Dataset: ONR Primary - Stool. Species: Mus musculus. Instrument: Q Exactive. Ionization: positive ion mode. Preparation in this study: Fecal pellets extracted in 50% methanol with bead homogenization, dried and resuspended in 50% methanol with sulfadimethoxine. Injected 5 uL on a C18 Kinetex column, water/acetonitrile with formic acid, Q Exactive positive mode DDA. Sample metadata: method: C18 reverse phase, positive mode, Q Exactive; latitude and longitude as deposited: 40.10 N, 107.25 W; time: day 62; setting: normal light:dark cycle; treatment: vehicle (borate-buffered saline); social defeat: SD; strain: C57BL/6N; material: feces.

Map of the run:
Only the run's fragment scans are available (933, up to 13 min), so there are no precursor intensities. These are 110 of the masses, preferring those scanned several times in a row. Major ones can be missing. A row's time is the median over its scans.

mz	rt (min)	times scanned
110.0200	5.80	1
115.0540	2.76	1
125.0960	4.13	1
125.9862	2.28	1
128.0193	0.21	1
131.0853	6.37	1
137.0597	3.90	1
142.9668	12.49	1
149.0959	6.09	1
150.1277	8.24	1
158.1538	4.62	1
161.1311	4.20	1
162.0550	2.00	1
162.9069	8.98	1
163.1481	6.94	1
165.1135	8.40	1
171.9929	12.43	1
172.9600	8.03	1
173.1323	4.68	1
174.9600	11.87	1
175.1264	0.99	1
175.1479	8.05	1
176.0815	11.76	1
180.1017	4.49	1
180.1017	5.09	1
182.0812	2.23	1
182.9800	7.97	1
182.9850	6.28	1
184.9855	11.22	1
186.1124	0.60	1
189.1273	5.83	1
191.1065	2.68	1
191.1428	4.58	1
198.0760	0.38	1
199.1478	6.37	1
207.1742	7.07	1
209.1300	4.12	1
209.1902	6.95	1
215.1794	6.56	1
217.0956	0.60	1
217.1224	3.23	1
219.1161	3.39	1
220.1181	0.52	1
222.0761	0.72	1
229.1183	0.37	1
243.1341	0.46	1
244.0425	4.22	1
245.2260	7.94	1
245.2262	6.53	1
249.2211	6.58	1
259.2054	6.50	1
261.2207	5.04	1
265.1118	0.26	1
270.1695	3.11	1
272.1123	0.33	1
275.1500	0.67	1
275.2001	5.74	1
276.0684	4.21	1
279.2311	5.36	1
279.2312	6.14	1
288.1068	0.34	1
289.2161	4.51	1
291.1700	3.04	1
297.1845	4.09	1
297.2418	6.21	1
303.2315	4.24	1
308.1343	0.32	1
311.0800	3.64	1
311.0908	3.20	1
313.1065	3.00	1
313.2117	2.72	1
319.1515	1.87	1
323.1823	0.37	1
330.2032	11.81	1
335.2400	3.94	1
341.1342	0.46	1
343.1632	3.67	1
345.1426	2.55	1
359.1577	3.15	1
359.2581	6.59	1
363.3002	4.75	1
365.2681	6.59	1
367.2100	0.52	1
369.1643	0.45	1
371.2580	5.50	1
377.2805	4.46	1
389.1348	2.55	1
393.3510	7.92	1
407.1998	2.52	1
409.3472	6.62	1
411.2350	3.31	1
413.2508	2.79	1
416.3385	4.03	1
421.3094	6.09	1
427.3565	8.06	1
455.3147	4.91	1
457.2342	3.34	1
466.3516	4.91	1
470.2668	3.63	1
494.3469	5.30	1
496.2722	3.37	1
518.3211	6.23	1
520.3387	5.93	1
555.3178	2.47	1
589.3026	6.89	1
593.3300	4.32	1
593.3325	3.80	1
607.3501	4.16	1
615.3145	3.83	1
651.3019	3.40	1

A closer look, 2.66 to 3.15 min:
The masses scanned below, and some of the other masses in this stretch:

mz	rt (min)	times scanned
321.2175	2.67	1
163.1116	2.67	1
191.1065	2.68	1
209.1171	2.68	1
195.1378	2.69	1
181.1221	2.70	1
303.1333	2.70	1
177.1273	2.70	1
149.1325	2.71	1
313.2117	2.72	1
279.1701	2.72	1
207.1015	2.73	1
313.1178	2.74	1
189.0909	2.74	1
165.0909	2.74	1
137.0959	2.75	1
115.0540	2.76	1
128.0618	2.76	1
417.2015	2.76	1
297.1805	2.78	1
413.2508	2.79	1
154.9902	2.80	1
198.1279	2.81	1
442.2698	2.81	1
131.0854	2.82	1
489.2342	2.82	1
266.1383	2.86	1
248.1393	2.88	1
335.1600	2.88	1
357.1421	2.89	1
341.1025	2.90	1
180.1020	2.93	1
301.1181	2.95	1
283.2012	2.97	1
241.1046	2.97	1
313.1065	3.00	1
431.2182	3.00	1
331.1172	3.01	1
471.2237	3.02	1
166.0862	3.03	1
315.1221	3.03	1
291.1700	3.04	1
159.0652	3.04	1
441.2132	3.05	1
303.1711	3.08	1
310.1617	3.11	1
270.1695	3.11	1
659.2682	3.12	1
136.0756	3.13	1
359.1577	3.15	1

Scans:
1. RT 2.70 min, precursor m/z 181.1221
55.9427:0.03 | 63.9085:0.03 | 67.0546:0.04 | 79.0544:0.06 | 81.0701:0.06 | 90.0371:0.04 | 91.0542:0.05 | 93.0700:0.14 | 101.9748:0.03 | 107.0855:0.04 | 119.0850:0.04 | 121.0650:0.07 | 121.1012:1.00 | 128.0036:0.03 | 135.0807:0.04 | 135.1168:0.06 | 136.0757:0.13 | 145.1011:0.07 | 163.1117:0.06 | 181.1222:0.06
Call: Likely formula C11H16O2 ([M+H]+, ion C11H17O2+).
Peak formulas, by exact mass: 79.0544 C6H7+; 81.0701 C6H9+; 91.0542 C7H7+ (C4H10O2 lost); 93.0700 C7H9+ (C4H8O2 lost); 107.0855 C8H11+ (C3H6O2 lost); 121.0650 C8H9O+ (C3H8O lost); 121.1012 C9H13+ (C2H4O2 lost); 135.1168 C10H15+ (CH2O2 lost); 145.1011 C11H13+ (2 H2O lost); 163.1117 C11H15O+ (H2O lost); 181.1222 precursor

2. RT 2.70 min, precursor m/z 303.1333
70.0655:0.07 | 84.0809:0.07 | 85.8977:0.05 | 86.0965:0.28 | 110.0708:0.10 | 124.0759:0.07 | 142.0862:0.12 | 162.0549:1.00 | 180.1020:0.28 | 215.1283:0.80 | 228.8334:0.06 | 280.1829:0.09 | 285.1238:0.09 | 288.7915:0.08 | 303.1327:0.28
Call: Tentative composition C16H19N2O4+.
Peak formulas, by exact mass: 70.0655 C4H8N+; 84.0809 C5H10N+; 86.0965 C5H12N+; 124.0759 C7H10NO+; 142.0862 C7H12NO2+; 162.0549 C9H8NO2+; 180.1020 C10H14NO2+; 285.1238 C16H17N2O3+ (H2O lost); 303.1327 precursor

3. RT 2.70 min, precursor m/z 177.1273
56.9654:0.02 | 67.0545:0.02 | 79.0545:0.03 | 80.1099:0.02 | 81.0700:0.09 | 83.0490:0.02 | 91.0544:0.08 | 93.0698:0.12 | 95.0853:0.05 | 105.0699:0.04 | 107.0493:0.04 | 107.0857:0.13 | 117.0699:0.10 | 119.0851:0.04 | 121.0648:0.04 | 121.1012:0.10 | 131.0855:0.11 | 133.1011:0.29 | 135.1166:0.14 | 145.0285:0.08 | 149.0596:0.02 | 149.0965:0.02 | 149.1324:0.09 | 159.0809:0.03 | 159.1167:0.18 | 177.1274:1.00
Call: The ion is C12H17O+.
Peak formulas, by exact mass: 67.0545 C5H7+; 79.0545 C6H7+ (C6H10O lost); 81.0700 C6H9+ (C6H8O lost); 83.0490 C5H7O+ (C7H10 lost); 91.0544 C7H7+ (C5H10O lost); 93.0698 C7H9+ (C5H8O lost); 95.0853 C7H11+ (C5H6O lost); 105.0699 C8H9+ (C4H8O lost); 107.0493 C7H7O+ (C5H10 lost); 107.0857 C8H11+ (C4H6O lost); 117.0699 C9H9+ (C3H8O lost); 119.0851 C9H11+ (C3H6O lost); 121.0648 C8H9O+ (C4H8 lost); 121.1012 C9H13+ (C3H4O lost); 131.0855 C10H11+ (C2H6O lost); 133.1011 C10H13+ (C2H4O lost); 135.1166 C10H15+ (C2H2O lost); 149.0965 C10H13O+ (C2H4 lost); 149.1324 C11H17+ (CO lost); 159.1167 C12H15+ (H2O lost); 177.1274 precursor

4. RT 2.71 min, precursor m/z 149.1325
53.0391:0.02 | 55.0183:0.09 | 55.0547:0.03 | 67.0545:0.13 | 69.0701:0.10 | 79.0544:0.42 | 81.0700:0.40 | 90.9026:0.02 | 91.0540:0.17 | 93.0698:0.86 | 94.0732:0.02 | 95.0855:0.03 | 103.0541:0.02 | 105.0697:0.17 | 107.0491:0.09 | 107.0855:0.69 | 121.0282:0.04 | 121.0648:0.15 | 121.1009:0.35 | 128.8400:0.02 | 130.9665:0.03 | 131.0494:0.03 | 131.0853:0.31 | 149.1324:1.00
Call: The ion is C11H17+.
Peak formulas, by exact mass: 67.0545 C5H7+ (C6H10 lost); 69.0701 C5H9+ (C6H8 lost); 79.0544 C6H7+ (C5H10 lost); 81.0700 C6H9+ (C5H8 lost); 91.0540 C7H7+ (C4H10 lost); 93.0698 C7H9+ (C4H8 lost); 105.0697 C8H9+ (C3H8 lost); 107.0855 C8H11+ (C3H6 lost); 121.1009 C9H13+ (C2H4 lost); 149.1324 precursor

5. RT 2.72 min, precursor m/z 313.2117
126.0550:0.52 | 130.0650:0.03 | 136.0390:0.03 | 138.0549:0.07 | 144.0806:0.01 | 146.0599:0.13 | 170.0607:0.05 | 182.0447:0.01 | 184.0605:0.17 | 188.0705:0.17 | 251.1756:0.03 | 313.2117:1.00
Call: Fragments with one fitting formula: 138.0549 C7H8NO2+, 126.0550 C6H8NO2+. Formula: undetermined. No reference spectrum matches.

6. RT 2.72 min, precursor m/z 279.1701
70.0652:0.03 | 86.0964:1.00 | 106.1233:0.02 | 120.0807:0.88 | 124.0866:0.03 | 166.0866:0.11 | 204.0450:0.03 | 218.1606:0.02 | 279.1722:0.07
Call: Likely H-Leu-Phe-OH, CC(C)CC(N)C(=O)NC(Cc1ccccc1)C(=O)O or a close isomer (C15H22N2O3, [M+H]+). Class: Carboxylic acids and derivatives.
Peak formulas, by exact mass: 86.0964 C5H12N+; 120.0807 C8H10N+; 166.0866 C9H12NO2+; 279.1722 precursor
Candidates for C15H22N2O3 [M+H]+, with the chance of each: H-Leu-Phe-OH, CC(C)CC(N)C(=O)NC(Cc1ccccc1)C(=O)O (0.46); H-Ile-Phe, CCC(C)C(N)C(=O)NC(Cc1ccccc1)C(=O)O (0.06); something else (0.48)

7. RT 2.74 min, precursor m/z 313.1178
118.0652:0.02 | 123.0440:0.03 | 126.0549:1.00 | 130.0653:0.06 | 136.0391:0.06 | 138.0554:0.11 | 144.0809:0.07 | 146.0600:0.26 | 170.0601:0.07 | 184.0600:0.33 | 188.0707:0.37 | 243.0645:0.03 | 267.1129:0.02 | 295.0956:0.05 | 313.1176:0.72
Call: [M+H]+ of C17H16N2O4; best candidate, uncertain: Calipyridone C, Cc1cc(O)cc(=O)n1C(Cc1c[nH]c2ccccc12)C(=O)O.
Peak formulas, by exact mass: 126.0549 C6H8NO2+; 130.0653 C9H8N+; 136.0391 C7H6NO2+; 138.0554 C7H8NO2+; 144.0809 C10H10N+; 146.0600 C9H8NO+; 170.0601 C11H8NO+; 184.0600 C8H10NO4+; 188.0707 C11H10NO2+; 313.1176 precursor
Candidates for C17H16N2O4 [M+H]+, with the chance of each: Calipyridone C, Cc1cc(O)cc(=O)n1C(Cc1c[nH]c2ccccc12)C(=O)O (0.52); something else (0.48)

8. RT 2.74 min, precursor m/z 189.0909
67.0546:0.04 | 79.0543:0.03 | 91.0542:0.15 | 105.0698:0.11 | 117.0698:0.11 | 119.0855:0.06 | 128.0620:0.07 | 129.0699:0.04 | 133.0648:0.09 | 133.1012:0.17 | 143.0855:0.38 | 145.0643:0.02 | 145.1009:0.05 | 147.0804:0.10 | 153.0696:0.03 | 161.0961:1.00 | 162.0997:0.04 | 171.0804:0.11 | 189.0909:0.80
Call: The ion is C12H13O2+.
Peak formulas, by exact mass: 67.0546 C5H7+; 91.0542 C7H7+ (C5H6O2 lost); 105.0698 C8H9+ (C4H4O2 lost); 117.0698 C9H9+ (C3H4O2 lost); 119.0855 C9H11+ (C3H2O2 lost); 133.0648 C9H9O+ (C3H4O lost); 133.1012 C10H13+ (C2O2 lost); 143.0855 C11H11+ (CH2O2 lost); 145.1009 C11H13+ (CO2 lost); 147.0804 C10H11O+ (C2H2O lost); 161.0961 C11H13O+ (CO lost); 171.0804 C12H11O+ (H2O lost); 189.0909 precursor

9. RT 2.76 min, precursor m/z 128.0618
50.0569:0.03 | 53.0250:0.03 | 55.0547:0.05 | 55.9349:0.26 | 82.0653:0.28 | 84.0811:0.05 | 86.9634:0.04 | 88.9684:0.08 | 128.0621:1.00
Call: Likely inorganic or metal-containing ion. A better scan would help confirm this.

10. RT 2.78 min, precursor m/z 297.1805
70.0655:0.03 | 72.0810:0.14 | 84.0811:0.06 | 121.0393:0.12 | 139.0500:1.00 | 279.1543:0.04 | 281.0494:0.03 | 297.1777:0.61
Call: Formula candidates: C15H25N2O4+, score 0.90. The first would be C15H24N2O4 as [M+H]+. If C15H25N2O4+: fragments: 139.0500 C6H7N2O2+, 121.0393 C6H5N2O+, 84.0811 C5H10N+, 72.0810 C4H10N+. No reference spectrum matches.

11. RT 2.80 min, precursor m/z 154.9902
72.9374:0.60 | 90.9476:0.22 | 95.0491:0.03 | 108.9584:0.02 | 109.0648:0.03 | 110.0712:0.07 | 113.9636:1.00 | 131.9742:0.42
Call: Likely inorganic or metal-containing ion.

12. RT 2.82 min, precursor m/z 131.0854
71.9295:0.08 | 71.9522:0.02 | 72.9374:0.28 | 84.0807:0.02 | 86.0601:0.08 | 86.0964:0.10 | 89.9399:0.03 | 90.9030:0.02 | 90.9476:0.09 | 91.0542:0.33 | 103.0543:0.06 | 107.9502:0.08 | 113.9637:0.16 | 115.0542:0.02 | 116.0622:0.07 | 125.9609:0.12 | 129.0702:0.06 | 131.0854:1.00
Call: Precursor loses C2H4 to 103.0543. Fragments with one fitting formula: 129.0702 C10H9+, 115.0542 C9H7+, 103.0543 C8H7+, 91.0542 C7H7+. Formula: undetermined. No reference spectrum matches.

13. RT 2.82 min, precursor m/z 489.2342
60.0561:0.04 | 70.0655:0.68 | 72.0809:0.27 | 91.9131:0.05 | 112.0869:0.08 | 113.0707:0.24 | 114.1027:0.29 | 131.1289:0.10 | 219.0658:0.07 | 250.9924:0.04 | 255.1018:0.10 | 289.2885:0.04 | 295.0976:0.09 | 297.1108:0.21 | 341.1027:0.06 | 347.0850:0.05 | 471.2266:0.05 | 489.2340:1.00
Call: Tentative composition C24H33N4O7+. A better scan would help confirm this.
Peak formulas, by exact mass: 70.0655 C4H8N+; 72.0809 C4H10N+; 112.0869 C5H10N3+; 113.0707 C5H9N2O+; 114.1027 C5H12N3+; 131.1289 C5H15N4+; 255.1018 C16H15O3+; 295.0976 C18H15O4+; 341.1027 C19H17O6+; 489.2340 precursor

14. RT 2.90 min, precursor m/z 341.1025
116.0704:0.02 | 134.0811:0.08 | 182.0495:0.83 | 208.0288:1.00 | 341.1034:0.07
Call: Tentative composition C19H17O6+. A better scan would help confirm this.

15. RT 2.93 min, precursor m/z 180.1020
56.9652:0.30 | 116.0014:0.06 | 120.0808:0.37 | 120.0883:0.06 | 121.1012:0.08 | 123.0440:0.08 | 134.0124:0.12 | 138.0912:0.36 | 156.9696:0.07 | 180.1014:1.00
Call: Likely formula C10H13NO2 ([M+H]+, ion C10H14NO2+). A better scan would help confirm this.
Peak formulas, by exact mass: 120.0808 C8H10N+ (C2H4O2 lost); 121.1012 C9H13+ (CHNO2 lost); 123.0440 C7H7O2+ (C3H7N lost); 138.0912 C8H12NO+ (C2H2O lost); 180.1014 precursor
Candidates for C10H13NO2 [M+H]+, with the chance of each: (3,4,6-trimethyl-2-pyridinyl) acetate, CC(=O)Oc1nc(C)cc(C)c1C (0.08); 2-(2H-azepin-5-yl)ethyl acetate, CC(=O)OCCC1=CC=NCC=C1 (0.03); 1-methanimidoyl-4-methylbicyclo[2.2.2]octane-2,6-dione, CC12CCC(C=N)(C(=O)C1)C(=O)C2 (0.03); something else (0.86)

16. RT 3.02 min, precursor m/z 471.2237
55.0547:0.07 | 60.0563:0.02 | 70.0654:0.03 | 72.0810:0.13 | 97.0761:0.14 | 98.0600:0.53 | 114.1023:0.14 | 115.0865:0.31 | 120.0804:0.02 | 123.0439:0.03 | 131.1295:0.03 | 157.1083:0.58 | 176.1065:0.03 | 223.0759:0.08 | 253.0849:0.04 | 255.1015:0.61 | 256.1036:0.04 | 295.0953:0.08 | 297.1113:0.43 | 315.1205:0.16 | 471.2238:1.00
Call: Tentative composition C24H31N4O6+. This ion alone may not settle the call.
Peak formulas, by exact mass: 55.0547 C4H7+; 70.0654 C4H8N+; 72.0810 C4H10N+; 97.0761 C5H9N2+; 98.0600 C5H8NO+; 114.1023 C5H12N3+; 115.0865 C5H11N2O+; 123.0439 C7H7O2+; 131.1295 C5H15N4+; 157.1083 C6H13N4O+; 176.1065 C11H14NO+; 223.0759 C15H11O2+; 255.1015 C16H15O3+; 297.1113 C18H17O4+; 315.1205 C16H17N3O4+•; 471.2238 precursor

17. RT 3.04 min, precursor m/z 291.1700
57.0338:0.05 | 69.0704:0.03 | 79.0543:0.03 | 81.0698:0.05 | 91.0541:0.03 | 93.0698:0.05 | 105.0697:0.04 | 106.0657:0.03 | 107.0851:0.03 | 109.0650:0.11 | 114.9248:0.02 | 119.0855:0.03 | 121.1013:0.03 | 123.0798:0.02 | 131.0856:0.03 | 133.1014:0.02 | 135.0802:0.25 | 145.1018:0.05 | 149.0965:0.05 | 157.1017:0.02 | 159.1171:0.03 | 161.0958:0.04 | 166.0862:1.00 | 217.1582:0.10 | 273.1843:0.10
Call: Tentative composition C16H23N2O3+.
Peak formulas, by exact mass: 57.0338 C3H5O+; 81.0698 C6H9+; 93.0698 C7H9+; 105.0697 C8H9+; 109.0650 C7H9O+; 135.0802 C9H11O+; 145.1018 C11H13+; 149.0965 C10H13O+; 161.0958 C11H13O+; 166.0862 C9H12NO2+; 217.1582 C15H21O+ (CH2N2O2 lost)

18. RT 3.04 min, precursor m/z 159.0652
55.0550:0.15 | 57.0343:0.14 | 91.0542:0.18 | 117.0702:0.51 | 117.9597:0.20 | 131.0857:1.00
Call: Fragments with one fitting formula: 91.0542 C7H7+, 55.0550 C4H7+. Formula: undetermined. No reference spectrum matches.

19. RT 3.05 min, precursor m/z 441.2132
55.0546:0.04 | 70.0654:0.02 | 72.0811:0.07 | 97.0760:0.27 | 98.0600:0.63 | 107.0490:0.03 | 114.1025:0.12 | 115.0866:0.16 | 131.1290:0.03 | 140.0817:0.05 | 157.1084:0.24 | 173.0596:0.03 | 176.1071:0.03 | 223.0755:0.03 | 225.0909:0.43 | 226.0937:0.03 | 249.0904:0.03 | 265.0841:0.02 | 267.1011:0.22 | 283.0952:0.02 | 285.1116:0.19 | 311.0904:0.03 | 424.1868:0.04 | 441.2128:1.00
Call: Likely formula C23H28N4O5 ([M+H]+, ion C23H29N4O5+).
Peak formulas, by exact mass: 55.0546 C4H7+; 72.0811 C4H10N+; 97.0760 C5H9N2+; 98.0600 C5H8NO+; 107.0490 C7H7O+; 114.1025 C5H12N3+; 115.0866 C5H11N2O+; 131.1290 C5H15N4+; 140.0817 C6H10N3O+; 157.1084 C6H13N4O+; 173.0596 C11H9O2+; 176.1071 C11H14NO+; 223.0755 C15H11O2+; 225.0909 C15H13O2+; 249.0904 C17H13O2+; 267.1011 C17H15O3+; 285.1116 C17H17O4+; 424.1868 C23H26N3O5+ (NH3 lost); 441.2128 precursor
Candidates for C23H28N4O5 [M+H]+, with the chance of each: N=C(N)NCCCCNC(=O)C1c2cc(CCC(=O)O)ccc2OC1c1ccc(O)cc1 (in silico) (0.13); N=C(N)NCCCCNC(=O)C1C(c2ccc(O)cc2)C(C(=O)O)C1c1ccc(O)cc1 (in silico) (0.03); something else (0.84)

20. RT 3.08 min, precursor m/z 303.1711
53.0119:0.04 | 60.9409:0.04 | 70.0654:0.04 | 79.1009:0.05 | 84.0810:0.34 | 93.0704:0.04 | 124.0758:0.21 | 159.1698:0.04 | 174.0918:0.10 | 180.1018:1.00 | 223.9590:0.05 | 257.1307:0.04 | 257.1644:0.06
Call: Tentative composition C17H23N2O3+.
Peak formulas, by exact mass: 84.0810 C5H10N+; 93.0704 C7H9+; 124.0758 C7H10NO+; 174.0918 C11H12NO+; 180.1018 C10H14NO2+; 257.1644 C16H21N2O+ (CH2O2 lost)

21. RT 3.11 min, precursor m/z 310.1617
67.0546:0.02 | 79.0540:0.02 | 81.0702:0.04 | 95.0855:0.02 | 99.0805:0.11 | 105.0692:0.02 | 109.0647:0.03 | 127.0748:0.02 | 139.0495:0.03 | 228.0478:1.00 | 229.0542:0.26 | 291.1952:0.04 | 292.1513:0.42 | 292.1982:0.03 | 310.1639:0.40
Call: Precursor loses H2O to 292.1513. Fragments with one fitting formula: 99.0805 C6H11O+. Formula: undetermined. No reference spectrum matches.

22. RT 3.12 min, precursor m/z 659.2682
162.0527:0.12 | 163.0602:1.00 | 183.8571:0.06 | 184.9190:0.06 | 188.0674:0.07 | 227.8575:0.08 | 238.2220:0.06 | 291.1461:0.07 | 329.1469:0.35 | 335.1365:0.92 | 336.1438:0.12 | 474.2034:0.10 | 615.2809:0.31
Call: Tentative composition C33H40N4NaO9+. Class: Tetrapyrroles and derivatives.
Peak formulas, by exact mass: 162.0527 C7H9NNaO2+; 163.0602 C6H11O5+; 336.1438 C17H22NO6+; 615.2809 C32H40N4NaO7+ (CO2 lost)

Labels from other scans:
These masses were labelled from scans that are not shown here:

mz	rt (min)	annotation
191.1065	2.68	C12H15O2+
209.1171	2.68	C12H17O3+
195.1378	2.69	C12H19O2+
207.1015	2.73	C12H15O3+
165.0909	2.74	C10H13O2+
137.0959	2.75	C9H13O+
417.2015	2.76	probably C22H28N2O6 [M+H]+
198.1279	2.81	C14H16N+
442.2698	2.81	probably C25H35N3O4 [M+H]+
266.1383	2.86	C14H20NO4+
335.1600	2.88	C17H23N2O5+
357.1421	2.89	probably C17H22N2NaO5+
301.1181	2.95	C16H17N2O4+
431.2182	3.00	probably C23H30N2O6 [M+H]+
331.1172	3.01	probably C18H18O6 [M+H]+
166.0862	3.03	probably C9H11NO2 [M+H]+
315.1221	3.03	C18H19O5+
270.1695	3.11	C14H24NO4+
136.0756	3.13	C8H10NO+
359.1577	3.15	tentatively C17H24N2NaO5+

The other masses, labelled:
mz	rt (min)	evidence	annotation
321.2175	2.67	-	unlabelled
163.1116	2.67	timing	probably [M+H-H2O]+ of the molecule that gives 181.1221 (C11H16O2)
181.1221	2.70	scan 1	probably C11H16O2 [M+H]+
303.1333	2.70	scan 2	tentatively C16H19N2O4+
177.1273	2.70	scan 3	C12H17O+
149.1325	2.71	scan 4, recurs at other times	C11H17+ (perhaps background, or a peak's tail)
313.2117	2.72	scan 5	unlabelled
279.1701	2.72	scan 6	likely H-Leu-Phe-OH or an isomer, C15H22N2O3 [M+H]+
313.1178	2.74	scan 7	tentatively Calipyridone C, C17H16N2O4 [M+H]+
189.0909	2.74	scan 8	C12H13O2+
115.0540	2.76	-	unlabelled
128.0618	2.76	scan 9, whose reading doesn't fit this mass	unlabelled
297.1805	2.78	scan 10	unlabelled
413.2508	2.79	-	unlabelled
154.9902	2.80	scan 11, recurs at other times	probably an inorganic or metal-containing ion (perhaps background, or a peak's tail)
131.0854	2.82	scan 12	unlabelled
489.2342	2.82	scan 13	tentatively C24H33N4O7+
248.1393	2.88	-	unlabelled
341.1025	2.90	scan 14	tentatively C19H17O6+
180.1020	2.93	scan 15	probably C10H13NO2 [M+H]+
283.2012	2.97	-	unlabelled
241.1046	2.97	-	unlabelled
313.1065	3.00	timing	probably [M+H-H2O]+ of the molecule that gives 331.1172 (C18H18O6)
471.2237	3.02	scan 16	tentatively C24H31N4O6+
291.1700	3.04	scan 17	tentatively C16H23N2O3+
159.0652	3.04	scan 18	unlabelled
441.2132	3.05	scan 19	probably C23H28N4O5 [M+H]+
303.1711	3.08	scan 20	tentatively C17H23N2O3+
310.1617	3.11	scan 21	unlabelled
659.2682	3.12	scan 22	tentatively C33H40N4NaO9+

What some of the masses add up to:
- At 2.70 min, 2 masses probably come from one molecule, C11H16O2: 181.1221 [M+H]+ and 163.1116 [M+H-H2O]+.
- At 3.01 min, 2 masses probably come from one molecule, C18H18O6: 331.1172 [M+H]+ and 313.1065 [M+H-H2O]+.